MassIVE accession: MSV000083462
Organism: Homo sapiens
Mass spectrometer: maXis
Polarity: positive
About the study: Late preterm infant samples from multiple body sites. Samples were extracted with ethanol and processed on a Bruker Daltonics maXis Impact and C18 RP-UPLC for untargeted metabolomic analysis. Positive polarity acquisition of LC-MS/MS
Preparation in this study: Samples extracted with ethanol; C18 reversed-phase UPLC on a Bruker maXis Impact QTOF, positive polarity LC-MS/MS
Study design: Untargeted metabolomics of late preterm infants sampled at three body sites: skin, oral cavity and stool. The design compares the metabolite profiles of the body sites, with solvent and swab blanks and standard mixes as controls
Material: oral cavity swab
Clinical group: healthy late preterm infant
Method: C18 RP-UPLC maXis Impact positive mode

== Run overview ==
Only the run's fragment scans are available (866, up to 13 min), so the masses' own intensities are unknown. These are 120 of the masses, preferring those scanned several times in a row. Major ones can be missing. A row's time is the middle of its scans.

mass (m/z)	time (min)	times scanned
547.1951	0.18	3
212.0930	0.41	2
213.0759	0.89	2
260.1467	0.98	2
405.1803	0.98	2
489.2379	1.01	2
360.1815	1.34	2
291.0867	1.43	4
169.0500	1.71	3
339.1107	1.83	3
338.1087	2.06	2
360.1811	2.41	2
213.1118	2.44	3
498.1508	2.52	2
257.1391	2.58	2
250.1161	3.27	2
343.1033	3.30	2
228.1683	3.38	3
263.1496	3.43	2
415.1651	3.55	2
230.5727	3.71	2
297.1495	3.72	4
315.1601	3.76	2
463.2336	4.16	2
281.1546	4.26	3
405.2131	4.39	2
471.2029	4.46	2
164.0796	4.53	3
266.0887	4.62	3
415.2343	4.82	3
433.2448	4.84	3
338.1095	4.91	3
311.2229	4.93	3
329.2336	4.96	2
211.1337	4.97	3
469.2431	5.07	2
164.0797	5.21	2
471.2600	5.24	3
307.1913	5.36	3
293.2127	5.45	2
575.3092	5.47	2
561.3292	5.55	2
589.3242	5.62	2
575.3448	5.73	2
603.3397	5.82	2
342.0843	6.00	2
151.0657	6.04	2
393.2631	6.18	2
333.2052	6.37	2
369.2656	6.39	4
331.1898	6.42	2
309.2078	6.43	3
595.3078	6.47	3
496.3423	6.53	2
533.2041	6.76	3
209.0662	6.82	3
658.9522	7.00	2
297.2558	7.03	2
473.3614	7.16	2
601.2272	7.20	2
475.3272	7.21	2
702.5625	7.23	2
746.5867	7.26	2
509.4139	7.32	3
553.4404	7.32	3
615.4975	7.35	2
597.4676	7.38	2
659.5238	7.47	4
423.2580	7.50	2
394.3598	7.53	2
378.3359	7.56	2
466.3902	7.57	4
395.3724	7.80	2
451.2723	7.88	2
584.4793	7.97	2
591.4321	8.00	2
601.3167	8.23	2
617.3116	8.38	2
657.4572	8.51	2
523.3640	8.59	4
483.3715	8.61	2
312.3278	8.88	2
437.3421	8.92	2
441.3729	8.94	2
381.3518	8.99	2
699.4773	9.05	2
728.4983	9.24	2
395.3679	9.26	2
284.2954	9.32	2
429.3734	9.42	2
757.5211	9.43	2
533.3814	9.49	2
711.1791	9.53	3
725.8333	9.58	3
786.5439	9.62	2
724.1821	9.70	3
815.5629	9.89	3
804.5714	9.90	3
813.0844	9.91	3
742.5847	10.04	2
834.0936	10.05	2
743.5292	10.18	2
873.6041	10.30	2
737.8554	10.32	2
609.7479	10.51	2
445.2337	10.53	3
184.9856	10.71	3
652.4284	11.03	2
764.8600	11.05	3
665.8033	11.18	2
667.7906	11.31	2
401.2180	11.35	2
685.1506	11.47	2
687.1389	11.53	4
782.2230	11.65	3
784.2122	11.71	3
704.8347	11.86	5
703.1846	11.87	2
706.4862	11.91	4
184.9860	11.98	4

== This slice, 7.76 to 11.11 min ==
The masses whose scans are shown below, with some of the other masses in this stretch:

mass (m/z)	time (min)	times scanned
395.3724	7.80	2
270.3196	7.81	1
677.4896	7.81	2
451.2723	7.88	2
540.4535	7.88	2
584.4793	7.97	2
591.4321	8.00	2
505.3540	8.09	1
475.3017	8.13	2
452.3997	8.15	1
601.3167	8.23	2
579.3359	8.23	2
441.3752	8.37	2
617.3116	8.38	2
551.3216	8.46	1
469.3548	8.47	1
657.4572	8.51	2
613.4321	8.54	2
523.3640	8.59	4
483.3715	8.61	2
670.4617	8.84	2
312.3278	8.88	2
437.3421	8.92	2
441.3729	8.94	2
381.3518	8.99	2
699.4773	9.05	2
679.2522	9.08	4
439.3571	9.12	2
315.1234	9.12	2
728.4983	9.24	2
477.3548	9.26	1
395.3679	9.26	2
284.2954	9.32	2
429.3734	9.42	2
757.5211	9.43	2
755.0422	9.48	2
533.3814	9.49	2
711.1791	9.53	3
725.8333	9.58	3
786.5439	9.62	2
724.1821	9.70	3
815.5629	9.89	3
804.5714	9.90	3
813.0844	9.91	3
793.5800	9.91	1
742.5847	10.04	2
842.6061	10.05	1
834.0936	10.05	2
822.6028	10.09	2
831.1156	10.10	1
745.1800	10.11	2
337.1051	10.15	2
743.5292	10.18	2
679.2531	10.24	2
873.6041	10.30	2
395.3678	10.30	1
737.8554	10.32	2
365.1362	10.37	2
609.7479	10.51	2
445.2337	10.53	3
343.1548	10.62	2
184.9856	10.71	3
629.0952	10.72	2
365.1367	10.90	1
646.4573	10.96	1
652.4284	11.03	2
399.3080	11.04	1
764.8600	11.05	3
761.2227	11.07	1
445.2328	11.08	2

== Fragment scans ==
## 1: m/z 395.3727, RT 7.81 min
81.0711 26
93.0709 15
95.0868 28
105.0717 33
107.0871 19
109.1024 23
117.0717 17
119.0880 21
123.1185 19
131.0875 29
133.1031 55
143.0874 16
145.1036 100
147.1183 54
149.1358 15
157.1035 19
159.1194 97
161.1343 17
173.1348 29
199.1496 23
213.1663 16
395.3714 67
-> Fragments with one fitting formula: 161.1343 C12H17+, 147.1183 C11H15+, 123.1185 C9H15+, 109.1024 C8H13+, 107.0871 C8H11+, 95.0868 C7H11+, 93.0709 C7H9+, 81.0711 C6H9+. No confident formula. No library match.

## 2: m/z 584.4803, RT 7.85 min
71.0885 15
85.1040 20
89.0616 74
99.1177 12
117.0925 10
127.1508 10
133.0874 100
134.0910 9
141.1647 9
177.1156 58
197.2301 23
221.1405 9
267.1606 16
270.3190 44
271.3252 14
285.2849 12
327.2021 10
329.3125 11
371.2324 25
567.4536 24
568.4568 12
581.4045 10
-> Precursor loses NH3 to 567.4536. Fragments with one fitting formula: 141.1647 C10H21+, 117.0925 C6H13O2+, 99.1177 C7H15+. No confident formula. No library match.

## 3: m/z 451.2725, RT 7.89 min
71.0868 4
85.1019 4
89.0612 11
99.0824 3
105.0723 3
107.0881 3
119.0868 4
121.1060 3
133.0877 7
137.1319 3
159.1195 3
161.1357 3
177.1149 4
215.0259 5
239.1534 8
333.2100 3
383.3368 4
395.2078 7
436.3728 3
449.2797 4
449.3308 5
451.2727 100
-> Fragments with one fitting formula: 119.0868 C9H11+, 89.0612 C4H9O2+, 85.1019 C6H13+, 71.0868 C5H11+. No confident formula. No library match.

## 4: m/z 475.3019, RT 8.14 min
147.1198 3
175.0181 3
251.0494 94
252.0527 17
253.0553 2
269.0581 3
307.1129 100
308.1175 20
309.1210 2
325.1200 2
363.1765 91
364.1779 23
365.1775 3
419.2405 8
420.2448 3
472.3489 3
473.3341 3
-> Likely formula C28H43O4P ([M+H]+, ion C28H44O4P+).

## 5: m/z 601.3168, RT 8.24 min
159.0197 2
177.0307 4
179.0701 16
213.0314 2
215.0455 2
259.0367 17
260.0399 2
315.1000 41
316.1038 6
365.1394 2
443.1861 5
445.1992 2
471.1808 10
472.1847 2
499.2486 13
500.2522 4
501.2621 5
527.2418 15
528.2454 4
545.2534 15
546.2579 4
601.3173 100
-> Tentative composition C28H51NaO10P+. This scan alone may not settle the call. (p = 0.64).
Fragment ions:
- 159.0197 = C4H9NaO3P+
- 179.0701 = C10H11O3+
- 365.1394 = C15H26O8P+
- 471.1808 = C20H33NaO9P+
- 527.2418 = C24H41NaO9P+
- 545.2534 = C24H43NaO10P+
- 601.3173 = C28H51NaO10P+ (precursor)

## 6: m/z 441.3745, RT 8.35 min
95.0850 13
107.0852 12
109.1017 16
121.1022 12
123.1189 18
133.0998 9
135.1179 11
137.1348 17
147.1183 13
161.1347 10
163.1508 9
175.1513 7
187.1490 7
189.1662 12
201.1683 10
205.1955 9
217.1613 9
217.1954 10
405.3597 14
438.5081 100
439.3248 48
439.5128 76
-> Composition C30H49O2+; not identified further. This scan alone may not settle the call. Much of the strong signal is not assigned to this ion.

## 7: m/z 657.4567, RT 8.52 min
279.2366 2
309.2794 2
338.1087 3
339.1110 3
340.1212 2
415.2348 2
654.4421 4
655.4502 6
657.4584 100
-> Composition C34H66NaO10+; not identified further. This scan alone may not settle the call.

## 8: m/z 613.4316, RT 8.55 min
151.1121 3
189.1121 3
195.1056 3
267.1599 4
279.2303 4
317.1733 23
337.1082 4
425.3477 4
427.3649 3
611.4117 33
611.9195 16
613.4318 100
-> Composition C32H62NaO9+; not identified further. This ion alone may not settle the call.

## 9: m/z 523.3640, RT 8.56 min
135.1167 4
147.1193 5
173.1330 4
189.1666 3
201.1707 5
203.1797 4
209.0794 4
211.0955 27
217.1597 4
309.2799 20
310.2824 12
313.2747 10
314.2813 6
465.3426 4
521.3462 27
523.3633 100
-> Tentative composition C28H52NaO7+. This scan alone may not settle the call. (p = 0.79).
Fragment ions:
- 135.1167 = C10H15+
- 173.1330 = C13H17+
- 203.1797 = C15H23+
- 209.0794 = C9H14NaO4+
- 211.0955 = C9H16NaO4+
- 217.1597 = C15H21O+
- 313.2747 = C19H37O3+
- 523.3633 = C28H52NaO7+ (precursor)

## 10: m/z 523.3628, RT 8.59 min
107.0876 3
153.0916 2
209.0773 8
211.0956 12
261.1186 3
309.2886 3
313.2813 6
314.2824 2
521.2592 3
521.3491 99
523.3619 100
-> Tentative composition C28H52NaO7+.

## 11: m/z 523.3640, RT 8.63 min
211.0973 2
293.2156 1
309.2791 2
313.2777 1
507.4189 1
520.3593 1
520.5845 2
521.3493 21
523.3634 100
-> Tentative composition C28H52NaO7+.

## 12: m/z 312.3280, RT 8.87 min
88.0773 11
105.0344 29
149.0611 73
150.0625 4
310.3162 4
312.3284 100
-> Composition C20H42NO+; not identified further. This scan alone may not settle the call.

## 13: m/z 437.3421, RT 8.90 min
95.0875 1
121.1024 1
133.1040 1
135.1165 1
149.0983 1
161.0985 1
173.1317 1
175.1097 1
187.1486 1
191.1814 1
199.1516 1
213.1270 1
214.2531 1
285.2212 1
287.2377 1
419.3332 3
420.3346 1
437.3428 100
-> Composition C30H45O2+; not identified further. This scan alone may not settle the call. (p = 0.97).
Fragment ions:
- 121.1024 = C9H13+
- 135.1165 = C10H15+
- 187.1486 = C14H19+
- 191.1814 = C14H23+
- 213.1270 = C15H17O+
- 285.2212 = C20H29O+
- 287.2377 = C20H31O+
- 419.3332 = C30H43O+
- 437.3428 = C30H45O2+ (precursor)
Candidates for C30H44O2 [M+H]+, with the chance of each:
- CC1CCC2(C)CCC3(C)C(=CC(=O)C4C5(C)C=CC(=O)C(C)(C)C5CCC43C)C2C1C (in silico) (9%)
- CC1(C)CCC2(C)CCC3(C)C(=CC(=O)C4C5(C)C=CC(=O)C(C)(C)C5CCC43C)C2C1 (in silico) (8%)
- not listed (83%)

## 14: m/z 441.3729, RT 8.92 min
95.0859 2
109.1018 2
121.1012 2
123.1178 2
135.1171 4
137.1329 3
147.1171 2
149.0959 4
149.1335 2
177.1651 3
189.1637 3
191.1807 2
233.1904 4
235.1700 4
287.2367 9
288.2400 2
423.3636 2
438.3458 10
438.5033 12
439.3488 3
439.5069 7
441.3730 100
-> Composition C30H49O2+; not identified further. (p = 1.00).
Fragment ions:
- 95.0859 = C7H11+
- 109.1018 = C8H13+
- 121.1012 = C9H13+
- 123.1178 = C9H15+
- 135.1171 = C10H15+
- 137.1329 = C10H17+
- 147.1171 = C11H15+
- 149.0959 = C10H13O+
- 149.1335 = C11H17+
- 177.1651 = C13H21+
- 189.1637 = C14H21+
- 191.1807 = C14H23+
- 233.1904 = C16H25O+
- 235.1700 = C15H23O2+
- 287.2367 = C20H31O+
- 423.3636 = C30H47O+
- 441.3730 = C30H49O2+ (precursor)

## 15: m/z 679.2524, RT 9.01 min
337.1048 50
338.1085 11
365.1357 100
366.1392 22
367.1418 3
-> Candidate ion formulas, none certain: C40H39O10+, score 0.09. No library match.

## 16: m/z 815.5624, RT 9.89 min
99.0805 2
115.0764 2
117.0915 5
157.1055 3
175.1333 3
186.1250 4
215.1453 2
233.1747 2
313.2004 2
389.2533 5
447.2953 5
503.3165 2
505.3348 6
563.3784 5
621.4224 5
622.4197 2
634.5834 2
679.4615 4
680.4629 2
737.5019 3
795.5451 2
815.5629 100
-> Tentative composition C46H81NaO8P+. This ion alone may not settle the call.

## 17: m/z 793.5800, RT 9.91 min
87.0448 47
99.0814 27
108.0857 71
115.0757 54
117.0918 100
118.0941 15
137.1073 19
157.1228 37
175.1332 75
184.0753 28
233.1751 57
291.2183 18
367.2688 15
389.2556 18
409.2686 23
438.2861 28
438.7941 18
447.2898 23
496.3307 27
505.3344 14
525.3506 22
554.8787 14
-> Fragments with one fitting formula: 137.1073 C8H13N2+, 99.0814 C6H11O+, 87.0448 C4H7O2+. No confident formula. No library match.

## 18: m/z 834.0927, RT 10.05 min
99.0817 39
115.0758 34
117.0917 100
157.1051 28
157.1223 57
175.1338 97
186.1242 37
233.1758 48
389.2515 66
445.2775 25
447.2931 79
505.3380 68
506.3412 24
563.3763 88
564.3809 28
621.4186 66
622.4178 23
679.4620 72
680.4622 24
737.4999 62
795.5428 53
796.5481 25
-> Fragments with one fitting formula: 99.0817 C6H11O+. No confident formula. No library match.

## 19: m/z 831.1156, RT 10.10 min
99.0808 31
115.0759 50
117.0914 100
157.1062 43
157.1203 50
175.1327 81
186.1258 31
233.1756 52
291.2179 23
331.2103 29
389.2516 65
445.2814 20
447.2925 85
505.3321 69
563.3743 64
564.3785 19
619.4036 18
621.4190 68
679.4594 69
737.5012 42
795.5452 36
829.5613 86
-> No confident formula. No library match.

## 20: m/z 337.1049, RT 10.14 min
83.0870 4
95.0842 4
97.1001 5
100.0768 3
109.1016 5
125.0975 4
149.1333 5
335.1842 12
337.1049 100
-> Likely formula C18H18O5 ([M+Na]+, ion C18H18NaO5+).

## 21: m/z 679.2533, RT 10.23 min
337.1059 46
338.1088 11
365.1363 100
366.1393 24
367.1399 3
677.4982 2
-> Candidate ion formulas, none certain: C38H40NaO10+, score 0.09. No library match.

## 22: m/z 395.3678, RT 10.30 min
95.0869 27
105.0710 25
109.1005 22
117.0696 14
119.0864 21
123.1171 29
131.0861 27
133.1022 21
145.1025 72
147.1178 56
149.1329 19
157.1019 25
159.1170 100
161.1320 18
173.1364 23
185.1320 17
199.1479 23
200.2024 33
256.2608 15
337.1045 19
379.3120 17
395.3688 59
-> Tentative composition C29H47+. (p = 0.88).
Fragment ions:
- 95.0869 = C7H11+
- 105.0710 = C8H9+
- 109.1005 = C8H13+
- 117.0696 = C9H9+
- 119.0864 = C9H11+
- 123.1171 = C9H15+
- 131.0861 = C10H11+
- 133.1022 = C10H13+
- 145.1025 = C11H13+
- 147.1178 = C11H15+
- 149.1329 = C11H17+
- 157.1019 = C12H13+
- 159.1170 = C12H15+
- 161.1320 = C12H17+
- 185.1320 = C14H17+
- 199.1479 = C15H19+
- 395.3688 = C29H47+ (precursor)
Candidates, with the chance of each:
- Ikshusterol, CCC(CCC(C)C1CCC2C3C(O)C=C4CC(O)CCC4(C)C3CCC12C)C(C)C as [M+H-2H2O]+ (19%)
- Stigmast-4-ene-3,6-diol, CCC(CCC(C)C1CCC2C3CC(O)C4=CC(O)CCC4(C)C3CCC12C)C(C)C as [M+H-2H2O]+ (4%)
- CCC(CCC(C)C1CCC2C3C=CC4=CC=CCC4(C)C3CCC12C)C(C)C as [M+H]+ (4%)
- not listed (73%)

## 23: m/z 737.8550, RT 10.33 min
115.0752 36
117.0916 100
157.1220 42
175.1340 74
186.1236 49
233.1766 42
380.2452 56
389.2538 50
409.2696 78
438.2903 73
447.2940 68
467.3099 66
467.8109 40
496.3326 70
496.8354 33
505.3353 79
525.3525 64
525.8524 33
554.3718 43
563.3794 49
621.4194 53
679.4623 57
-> No confident formula. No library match.

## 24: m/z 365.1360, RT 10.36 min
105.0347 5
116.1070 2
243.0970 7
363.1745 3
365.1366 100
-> Tentative composition C20H22NaO5+. This scan alone may not settle the call.

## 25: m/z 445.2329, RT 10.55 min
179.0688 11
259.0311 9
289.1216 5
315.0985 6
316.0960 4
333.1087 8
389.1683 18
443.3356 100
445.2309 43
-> Composition C20H39NaO7P+; not identified further. This ion alone may not settle the call. Much of the strong signal is not assigned to this ion.

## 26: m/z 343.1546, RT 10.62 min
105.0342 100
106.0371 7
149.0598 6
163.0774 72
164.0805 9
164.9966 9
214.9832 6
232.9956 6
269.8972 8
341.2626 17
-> Tentative composition C20H23O5+. This ion alone may not settle the call. (p = 0.53).
Fragment ions:
- 105.0342 = C7H5O+
- 149.0598 = C9H9O2+

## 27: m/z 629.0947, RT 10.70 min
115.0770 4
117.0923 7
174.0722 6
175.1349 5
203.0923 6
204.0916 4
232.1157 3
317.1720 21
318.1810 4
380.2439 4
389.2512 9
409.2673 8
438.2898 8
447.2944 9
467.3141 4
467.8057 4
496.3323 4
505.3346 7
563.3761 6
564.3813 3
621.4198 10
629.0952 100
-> Fragments with one fitting formula: 117.0923 C6H13O2+, 115.0770 C6H11O2+. No confident formula. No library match.

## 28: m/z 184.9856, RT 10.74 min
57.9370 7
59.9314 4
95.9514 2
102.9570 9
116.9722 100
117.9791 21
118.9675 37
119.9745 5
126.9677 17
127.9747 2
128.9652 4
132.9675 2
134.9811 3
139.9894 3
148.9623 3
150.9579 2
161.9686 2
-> Reads as inorganic or metal-containing ion. (p = 0.80)

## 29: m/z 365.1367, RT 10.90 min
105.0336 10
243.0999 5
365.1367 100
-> Composition C20H22NaO5+; not identified further. This scan alone may not settle the call. (p = 0.92).
Fragment ions:
- 105.0336 = C7H5O+
- 243.0999 = C13H16NaO3+
- 365.1367 = C20H22NaO5+ (precursor)

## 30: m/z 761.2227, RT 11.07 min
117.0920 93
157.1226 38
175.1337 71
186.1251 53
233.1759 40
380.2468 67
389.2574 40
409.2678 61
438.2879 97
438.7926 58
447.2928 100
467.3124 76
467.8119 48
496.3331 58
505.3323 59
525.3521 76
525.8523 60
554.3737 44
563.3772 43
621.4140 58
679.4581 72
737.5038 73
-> Fragments with one fitting formula: 117.0920 C6H13O2+. No confident formula. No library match.

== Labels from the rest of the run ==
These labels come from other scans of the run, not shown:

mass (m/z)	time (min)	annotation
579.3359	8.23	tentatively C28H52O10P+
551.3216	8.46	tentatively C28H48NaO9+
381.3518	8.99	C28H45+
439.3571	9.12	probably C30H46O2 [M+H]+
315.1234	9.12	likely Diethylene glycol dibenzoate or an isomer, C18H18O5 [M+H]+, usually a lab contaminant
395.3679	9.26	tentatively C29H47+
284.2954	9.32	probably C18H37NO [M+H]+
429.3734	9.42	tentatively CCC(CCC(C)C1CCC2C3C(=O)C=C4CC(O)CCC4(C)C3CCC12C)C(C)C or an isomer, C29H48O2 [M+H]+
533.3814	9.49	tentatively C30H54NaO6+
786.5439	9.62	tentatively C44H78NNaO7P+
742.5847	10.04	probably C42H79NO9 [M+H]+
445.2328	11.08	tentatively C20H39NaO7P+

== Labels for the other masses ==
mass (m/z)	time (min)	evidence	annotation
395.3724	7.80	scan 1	no label
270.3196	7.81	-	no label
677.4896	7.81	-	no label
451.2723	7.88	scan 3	no label
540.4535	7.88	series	probably a PEG-type polymer or detergent, one of a series with steps of C2H4O
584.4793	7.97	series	probably a PEG-type polymer or detergent, one of a series with steps of C2H4O
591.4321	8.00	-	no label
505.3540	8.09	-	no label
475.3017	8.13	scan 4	probably C28H43O4P [M+H]+
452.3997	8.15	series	probably a PEG-type polymer or detergent, one of a series with steps of C2H4O
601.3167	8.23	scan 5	tentatively C28H51NaO10P+
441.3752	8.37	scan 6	probably C30H49O2+ (the spectrum may be mixed)
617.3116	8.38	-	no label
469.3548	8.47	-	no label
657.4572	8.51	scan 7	probably C34H66NaO10+
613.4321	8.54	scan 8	probably C32H62NaO9+
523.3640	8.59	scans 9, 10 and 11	tentatively C28H52NaO7+
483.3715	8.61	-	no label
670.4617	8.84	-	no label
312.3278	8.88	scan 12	probably C20H42NO+
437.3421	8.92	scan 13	probably C30H45O2+
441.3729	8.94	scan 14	C30H49O2+
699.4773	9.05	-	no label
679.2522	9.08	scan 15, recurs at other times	no label (perhaps background, or a peak's tail)
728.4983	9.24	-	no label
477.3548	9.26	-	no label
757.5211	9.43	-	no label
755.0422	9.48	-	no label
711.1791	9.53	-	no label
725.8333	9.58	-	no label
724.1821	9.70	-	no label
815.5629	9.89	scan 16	tentatively C46H81NaO8P+
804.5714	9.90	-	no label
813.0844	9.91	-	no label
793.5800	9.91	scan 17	no label
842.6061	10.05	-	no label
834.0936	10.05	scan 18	no label
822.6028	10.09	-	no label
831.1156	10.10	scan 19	no label
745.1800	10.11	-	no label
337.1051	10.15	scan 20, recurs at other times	probably C18H18O5 [M+Na]+ (perhaps background, or a peak's tail)
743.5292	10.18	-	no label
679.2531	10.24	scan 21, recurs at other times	no label (perhaps background, or a peak's tail)
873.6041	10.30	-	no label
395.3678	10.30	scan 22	tentatively C29H47+
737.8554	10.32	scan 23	no label
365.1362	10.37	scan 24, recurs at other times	tentatively C20H22NaO5+ (perhaps background, or a peak's tail)
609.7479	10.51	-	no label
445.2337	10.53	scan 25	probably C20H39NaO7P+ (the spectrum may be mixed)
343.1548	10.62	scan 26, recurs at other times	tentatively C20H23O5+ (perhaps background, or a peak's tail)
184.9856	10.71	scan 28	probably an inorganic or metal-containing ion
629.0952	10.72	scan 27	no label
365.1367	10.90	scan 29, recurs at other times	probably C20H22NaO5+ (perhaps background, or a peak's tail)
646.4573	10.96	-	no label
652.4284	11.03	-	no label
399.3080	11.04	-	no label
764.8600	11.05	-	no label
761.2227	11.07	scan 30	no label